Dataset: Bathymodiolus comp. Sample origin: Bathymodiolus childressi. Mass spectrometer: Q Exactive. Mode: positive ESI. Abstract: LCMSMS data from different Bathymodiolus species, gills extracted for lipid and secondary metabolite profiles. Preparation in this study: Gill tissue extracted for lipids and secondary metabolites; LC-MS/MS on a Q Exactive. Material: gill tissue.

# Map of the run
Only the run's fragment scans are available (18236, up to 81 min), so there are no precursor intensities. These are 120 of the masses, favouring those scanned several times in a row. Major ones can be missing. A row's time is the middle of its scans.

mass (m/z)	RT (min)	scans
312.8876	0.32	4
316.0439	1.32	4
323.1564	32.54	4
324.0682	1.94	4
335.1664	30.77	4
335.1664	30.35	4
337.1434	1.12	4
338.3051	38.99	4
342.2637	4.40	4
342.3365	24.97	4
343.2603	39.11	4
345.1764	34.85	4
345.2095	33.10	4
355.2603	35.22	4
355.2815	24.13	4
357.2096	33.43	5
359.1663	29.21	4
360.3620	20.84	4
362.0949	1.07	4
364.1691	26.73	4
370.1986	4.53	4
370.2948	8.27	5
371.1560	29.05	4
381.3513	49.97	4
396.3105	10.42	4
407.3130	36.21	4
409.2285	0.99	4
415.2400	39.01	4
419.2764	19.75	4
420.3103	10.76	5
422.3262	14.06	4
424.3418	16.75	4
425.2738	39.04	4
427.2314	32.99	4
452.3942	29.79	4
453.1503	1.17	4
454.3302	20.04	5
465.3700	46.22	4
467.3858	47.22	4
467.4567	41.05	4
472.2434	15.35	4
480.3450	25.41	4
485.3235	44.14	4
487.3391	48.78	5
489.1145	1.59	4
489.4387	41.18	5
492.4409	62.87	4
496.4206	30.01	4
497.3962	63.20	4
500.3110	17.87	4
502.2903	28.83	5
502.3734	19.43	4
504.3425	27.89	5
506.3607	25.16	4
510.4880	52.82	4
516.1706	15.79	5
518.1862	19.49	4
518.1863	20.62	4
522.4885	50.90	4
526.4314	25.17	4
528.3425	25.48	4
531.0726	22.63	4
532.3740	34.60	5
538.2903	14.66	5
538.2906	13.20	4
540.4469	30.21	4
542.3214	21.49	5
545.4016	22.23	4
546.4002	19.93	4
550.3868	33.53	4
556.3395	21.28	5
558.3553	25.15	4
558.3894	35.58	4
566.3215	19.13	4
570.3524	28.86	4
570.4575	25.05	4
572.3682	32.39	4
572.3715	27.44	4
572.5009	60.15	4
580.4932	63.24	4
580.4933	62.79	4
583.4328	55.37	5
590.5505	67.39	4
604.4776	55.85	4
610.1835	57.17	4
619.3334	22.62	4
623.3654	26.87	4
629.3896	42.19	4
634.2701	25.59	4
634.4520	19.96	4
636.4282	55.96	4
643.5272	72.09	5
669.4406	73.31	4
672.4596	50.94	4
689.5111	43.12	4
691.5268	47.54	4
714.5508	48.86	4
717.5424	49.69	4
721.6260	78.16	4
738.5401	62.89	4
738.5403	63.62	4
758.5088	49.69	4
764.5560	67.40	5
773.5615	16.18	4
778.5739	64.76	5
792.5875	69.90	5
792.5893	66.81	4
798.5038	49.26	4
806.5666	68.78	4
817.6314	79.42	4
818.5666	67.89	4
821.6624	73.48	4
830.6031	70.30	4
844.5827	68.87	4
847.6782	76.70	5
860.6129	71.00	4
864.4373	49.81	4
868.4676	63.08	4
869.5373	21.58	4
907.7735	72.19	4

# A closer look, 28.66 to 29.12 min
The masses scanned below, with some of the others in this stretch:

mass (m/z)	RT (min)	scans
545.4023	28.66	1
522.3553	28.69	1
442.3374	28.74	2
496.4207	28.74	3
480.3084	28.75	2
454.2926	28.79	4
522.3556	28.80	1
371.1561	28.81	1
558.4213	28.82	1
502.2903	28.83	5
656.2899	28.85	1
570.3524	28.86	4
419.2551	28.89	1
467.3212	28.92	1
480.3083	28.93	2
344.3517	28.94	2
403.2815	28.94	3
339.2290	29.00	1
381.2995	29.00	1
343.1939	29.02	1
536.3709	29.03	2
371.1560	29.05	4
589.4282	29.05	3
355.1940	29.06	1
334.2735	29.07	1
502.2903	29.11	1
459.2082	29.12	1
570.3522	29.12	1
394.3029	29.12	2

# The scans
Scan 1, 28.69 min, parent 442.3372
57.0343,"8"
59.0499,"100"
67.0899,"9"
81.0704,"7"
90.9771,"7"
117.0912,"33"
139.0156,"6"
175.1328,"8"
PPG (7), CC(O)COC(C)COC(C)COC(C)COC(C)COC(C)COC(C)CO or a close isomer (C21H44O8, [M+NH4]+). Class: Organooxygen compounds.
Chance of each structure for C21H44O8 [M+NH4]+:
- PPG (7), CC(O)COC(C)COC(C)COC(C)COC(C)COC(C)COC(C)CO: 0.34
- CC(O)COCC(C)OCC(C)OCC(C)OCC(C)OCC(C)OCC(C)O: 0.06
- something else: 0.60

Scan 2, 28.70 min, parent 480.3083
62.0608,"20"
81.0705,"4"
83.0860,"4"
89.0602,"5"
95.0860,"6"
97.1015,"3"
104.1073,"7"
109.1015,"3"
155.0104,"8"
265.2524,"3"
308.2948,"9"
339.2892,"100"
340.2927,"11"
LPE 18:1, C23H46NO7P, [M+H]+; lysophosphatidylethanolamine by its class-specific fragments.

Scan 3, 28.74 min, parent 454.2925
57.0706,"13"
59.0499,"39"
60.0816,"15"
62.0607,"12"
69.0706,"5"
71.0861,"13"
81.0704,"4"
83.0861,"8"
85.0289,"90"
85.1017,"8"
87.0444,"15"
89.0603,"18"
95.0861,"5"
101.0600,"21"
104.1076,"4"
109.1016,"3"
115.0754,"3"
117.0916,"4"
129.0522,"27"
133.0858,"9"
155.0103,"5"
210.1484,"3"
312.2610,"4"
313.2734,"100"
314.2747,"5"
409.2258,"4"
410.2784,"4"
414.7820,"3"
Fragments are those of a lysophosphatidylethanolamine. Mass fits LPE 16:0, C21H44NO7P, as [M+H]+. The spectrum gives chain length, not branching or attachment site.

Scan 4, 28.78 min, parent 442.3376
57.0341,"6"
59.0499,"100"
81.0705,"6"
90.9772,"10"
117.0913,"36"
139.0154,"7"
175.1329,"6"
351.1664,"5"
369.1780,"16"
Assigned product ions: 117.0913 C6H13O2+, 81.0705 C6H9+, 59.0499 C3H7O+, 57.0341 C3H5O+. PPG (7), CC(O)COC(C)COC(C)COC(C)COC(C)COC(C)COC(C)CO or a close isomer (C21H44O8, [M+NH4]+). Class: Organooxygen compounds.
Chance of each structure for C21H44O8 [M+NH4]+:
- PPG (7), CC(O)COC(C)COC(C)COC(C)COC(C)COC(C)COC(C)CO: 0.33
- CC(O)COCC(C)OCC(C)OCC(C)OCC(C)OCC(C)OCC(C)O: 0.06
- something else: 0.61

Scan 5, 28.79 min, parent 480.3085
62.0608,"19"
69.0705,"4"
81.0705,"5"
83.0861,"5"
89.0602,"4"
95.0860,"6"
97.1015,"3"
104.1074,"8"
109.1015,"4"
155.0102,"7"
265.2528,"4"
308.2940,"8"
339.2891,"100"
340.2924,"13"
lysophosphatidylethanolamine; LPE 18:1; C23H46NO7P; [M+H]+.

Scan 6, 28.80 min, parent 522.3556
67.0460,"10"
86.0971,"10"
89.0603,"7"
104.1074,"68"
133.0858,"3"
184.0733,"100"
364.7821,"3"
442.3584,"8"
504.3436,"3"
LPC 18:1, C26H52NO7P, [M+H]+; lysophosphatidylcholine by its class-specific fragments.

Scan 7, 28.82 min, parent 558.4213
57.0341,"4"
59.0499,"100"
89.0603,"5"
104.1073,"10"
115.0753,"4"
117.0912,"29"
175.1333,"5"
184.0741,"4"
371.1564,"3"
Tentatively PPG (9), CC(O)COC(C)COC(C)COC(C)COC(C)COC(C)COC(C)COC(C)COC(C)CO (C27H56O10, [M+NH4]+). Class: Organooxygen compounds.
Chance of each structure for C27H56O10 [M+NH4]+:
- PPG (9), CC(O)COC(C)COC(C)COC(C)COC(C)COC(C)COC(C)COC(C)COC(C)CO: 0.58
- something else: 0.42

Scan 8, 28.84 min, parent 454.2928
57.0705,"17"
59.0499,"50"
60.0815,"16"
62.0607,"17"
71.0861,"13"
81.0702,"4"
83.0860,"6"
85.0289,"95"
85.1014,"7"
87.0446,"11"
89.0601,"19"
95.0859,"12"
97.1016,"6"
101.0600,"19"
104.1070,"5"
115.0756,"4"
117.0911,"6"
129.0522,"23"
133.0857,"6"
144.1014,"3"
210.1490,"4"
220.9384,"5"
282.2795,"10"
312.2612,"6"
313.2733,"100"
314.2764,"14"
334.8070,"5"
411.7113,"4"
LPE 16:0, C21H44NO7P, [M+H]+; lysophosphatidylethanolamine by its class-specific fragments.

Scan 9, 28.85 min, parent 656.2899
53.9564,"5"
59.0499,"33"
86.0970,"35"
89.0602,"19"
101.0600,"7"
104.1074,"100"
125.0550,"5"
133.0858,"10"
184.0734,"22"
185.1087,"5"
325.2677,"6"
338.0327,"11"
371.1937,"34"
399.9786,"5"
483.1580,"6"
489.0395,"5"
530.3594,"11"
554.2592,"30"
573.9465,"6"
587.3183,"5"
Small ions: 104.1074 C5H14NO+, 101.0600 C5H9O2+, 89.0602 C4H9O2+, 86.0970 C5H12N+.

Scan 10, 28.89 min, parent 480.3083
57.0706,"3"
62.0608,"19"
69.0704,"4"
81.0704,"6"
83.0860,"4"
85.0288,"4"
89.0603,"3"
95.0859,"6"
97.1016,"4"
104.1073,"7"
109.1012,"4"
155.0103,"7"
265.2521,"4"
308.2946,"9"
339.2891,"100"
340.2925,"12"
Peaks explained: 155.0103 C3H8O5P+, 95.0859 C7H11+, 62.0608 C2H8NO+. [M+H]+ of LPE 18:1, C23H46NO7P (rule-based lipid annotation). The chain is known only by its carbons and double bonds.

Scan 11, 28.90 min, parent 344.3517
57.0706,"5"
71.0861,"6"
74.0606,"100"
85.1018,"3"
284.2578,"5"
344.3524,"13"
Likely formula C21H45NO2 ([M+H]+, ion C21H46NO2+).
Chance of each structure for C21H45NO2 [M+H]+:
- 1-amino-3-octadecoxypropan-2-ol, CCCCCCCCCCCCCCCCCCOCC(O)CN: 0.11
- 2-amino-3-octadecoxypropan-1-ol, CCCCCCCCCCCCCCCCCCOCC(N)CO: 0.04
- something else: 0.85

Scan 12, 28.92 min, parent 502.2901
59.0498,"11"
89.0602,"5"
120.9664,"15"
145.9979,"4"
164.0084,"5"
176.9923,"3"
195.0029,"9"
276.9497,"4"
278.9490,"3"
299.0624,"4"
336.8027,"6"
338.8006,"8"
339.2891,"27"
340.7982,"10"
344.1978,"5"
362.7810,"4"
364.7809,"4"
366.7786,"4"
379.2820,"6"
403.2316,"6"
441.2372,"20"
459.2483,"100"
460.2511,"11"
Fragment formulas: 459.2483 C21H41NaO7P+, 59.0498 C3H7O+. Likely formula C23H46NO7P ([M+Na]+, ion C23H46NNaO7P+). Class: Glycerophospholipids.

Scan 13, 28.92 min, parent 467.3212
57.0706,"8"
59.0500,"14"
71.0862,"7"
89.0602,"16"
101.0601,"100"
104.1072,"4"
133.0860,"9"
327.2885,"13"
Likely formula C23H46O9 ([M+H]+, ion C23H47O9+).
Chance of each structure for C23H46O9 [M+H]+:
- CC(=O)OC(C)COC(C)COC(C)COC(C)COC(C)COC(C)COC(C)CO (in silico): 0.10
- CC(=O)OCC(C)OCC(C)OCC(C)OCC(C)OCC(C)OCC(C)OCC(C)O (in silico): 0.04
- something else: 0.86

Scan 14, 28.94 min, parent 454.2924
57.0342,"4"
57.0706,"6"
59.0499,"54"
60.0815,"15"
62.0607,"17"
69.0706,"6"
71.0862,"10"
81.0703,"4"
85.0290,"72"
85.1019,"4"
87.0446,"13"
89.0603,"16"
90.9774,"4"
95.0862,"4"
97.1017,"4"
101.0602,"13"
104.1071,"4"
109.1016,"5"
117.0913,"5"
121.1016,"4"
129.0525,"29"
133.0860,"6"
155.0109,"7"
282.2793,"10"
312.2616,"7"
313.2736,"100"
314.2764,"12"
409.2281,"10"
Lipid: LPE 16:0 (C21H44NO7P, [M+H]+).

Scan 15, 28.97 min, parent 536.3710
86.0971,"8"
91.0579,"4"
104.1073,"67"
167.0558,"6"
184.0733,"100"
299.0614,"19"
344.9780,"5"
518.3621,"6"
[M+H]+ of LPC 19:1, C27H54NO7P (rule-based lipid annotation).

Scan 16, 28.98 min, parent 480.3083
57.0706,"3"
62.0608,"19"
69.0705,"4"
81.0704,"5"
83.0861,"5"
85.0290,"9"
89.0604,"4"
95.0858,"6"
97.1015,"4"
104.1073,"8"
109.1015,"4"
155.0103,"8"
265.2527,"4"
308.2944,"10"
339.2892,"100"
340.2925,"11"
Fragments are those of a lysophosphatidylethanolamine. Mass fits LPE 18:1, C23H46NO7P, as [M+H]+.

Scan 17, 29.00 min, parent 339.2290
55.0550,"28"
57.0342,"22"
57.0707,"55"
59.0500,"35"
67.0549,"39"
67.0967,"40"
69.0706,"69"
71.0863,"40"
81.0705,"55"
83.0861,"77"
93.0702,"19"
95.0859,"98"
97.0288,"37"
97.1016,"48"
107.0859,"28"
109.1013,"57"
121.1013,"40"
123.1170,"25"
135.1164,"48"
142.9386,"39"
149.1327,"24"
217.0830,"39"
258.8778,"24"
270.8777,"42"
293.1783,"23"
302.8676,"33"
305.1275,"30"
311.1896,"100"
Small ions: 109.1013 C8H13+, 95.0859 C7H11+, 83.0861 C6H11+, 81.0705 C6H9+, 69.0706 C5H9+.

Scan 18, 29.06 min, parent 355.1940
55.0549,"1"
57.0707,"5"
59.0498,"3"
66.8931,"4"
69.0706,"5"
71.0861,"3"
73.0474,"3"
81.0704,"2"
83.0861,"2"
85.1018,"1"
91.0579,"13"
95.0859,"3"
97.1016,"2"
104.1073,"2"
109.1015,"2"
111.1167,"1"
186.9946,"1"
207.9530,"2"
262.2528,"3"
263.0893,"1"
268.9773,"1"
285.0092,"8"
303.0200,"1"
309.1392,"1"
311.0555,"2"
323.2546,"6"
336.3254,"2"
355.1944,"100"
Small ions: 104.1073 C5H14NO+, 95.0859 C7H11+, 71.0861 C5H11+, 69.0706 C5H9+, 59.0498 C3H7O+.

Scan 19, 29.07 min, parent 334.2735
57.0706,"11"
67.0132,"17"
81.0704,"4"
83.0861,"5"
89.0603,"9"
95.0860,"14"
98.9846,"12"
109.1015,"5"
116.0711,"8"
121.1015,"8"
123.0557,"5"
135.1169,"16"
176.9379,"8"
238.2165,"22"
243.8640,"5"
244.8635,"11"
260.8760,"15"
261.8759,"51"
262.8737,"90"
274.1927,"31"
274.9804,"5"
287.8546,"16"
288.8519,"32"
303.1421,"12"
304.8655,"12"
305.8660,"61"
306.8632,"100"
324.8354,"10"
Tentative composition C21H36NO2+. This ion alone may not settle the call. Some main peaks are unassigned, so the spectrum may be mixed.

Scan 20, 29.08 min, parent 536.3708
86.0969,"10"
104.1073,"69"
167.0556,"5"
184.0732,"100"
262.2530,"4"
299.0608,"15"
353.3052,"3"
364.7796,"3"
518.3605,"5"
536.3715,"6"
Fragments: 518.3605 C27H53NO6P+, 184.0732 C5H15NO4P+, 104.1073 C5H14NO+, 86.0969 C5H12N+. Lipid: LPC 19:1 (C27H54NO7P, [M+H]+). The chain is known only by its carbons and double bonds.

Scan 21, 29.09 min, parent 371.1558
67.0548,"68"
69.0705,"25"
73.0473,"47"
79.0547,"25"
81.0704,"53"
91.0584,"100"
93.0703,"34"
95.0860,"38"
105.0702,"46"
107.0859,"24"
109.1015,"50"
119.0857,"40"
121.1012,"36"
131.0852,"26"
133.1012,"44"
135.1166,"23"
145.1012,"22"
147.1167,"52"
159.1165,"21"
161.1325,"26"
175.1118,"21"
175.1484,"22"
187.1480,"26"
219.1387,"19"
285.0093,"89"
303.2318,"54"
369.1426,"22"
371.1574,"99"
Small ions: 133.1012 C10H13+, 109.1015 C8H13+, 105.0702 C8H9+, 81.0704 C6H9+, 67.0548 C5H7+.

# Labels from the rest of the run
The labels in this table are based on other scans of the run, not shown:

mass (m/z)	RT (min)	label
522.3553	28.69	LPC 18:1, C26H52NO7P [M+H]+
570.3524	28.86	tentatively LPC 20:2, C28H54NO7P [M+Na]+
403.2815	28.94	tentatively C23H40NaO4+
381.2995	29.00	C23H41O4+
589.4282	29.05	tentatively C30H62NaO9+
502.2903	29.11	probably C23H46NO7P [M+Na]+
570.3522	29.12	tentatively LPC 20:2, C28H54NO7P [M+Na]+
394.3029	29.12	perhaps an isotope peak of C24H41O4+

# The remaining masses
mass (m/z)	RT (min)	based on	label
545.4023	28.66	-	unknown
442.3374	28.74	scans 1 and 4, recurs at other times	PPG (7) or an isomer, C21H44O8 [M+NH4]+, usually a lab contaminant (perhaps background, or a peak's tail)
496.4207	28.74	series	probably an ethoxylated polymer, in a series 44.026 Da apart in neutral mass
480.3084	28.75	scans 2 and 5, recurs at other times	LPE 18:1, C23H46NO7P [M+H]+ (perhaps background, or a peak's tail)
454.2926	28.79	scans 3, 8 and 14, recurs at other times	LPE 16:0, C21H44NO7P [M+H]+ (perhaps background, or a peak's tail)
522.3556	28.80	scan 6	LPC 18:1, C26H52NO7P [M+H]+
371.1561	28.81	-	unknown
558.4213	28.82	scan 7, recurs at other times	tentatively PPG (9), C27H56O10 [M+NH4]+, usually a lab contaminant (perhaps background, or a peak's tail)
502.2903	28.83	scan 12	probably C23H46NO7P [M+Na]+
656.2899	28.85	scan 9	unknown
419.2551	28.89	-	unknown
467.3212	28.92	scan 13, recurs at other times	probably C23H46O9 [M+H]+ (perhaps background, or a peak's tail)
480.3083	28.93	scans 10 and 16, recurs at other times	LPE 18:1, C23H46NO7P [M+H]+ (perhaps background, or a peak's tail)
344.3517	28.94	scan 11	probably C21H45NO2 [M+H]+
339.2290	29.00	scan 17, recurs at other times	unknown (perhaps background, or a peak's tail)
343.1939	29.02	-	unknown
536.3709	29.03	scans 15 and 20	LPC 19:1, C27H54NO7P [M+H]+
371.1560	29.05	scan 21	unknown
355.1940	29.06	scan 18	unknown
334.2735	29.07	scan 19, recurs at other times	tentatively C21H36NO2+ (the spectrum may be mixed) (perhaps background, or a peak's tail)
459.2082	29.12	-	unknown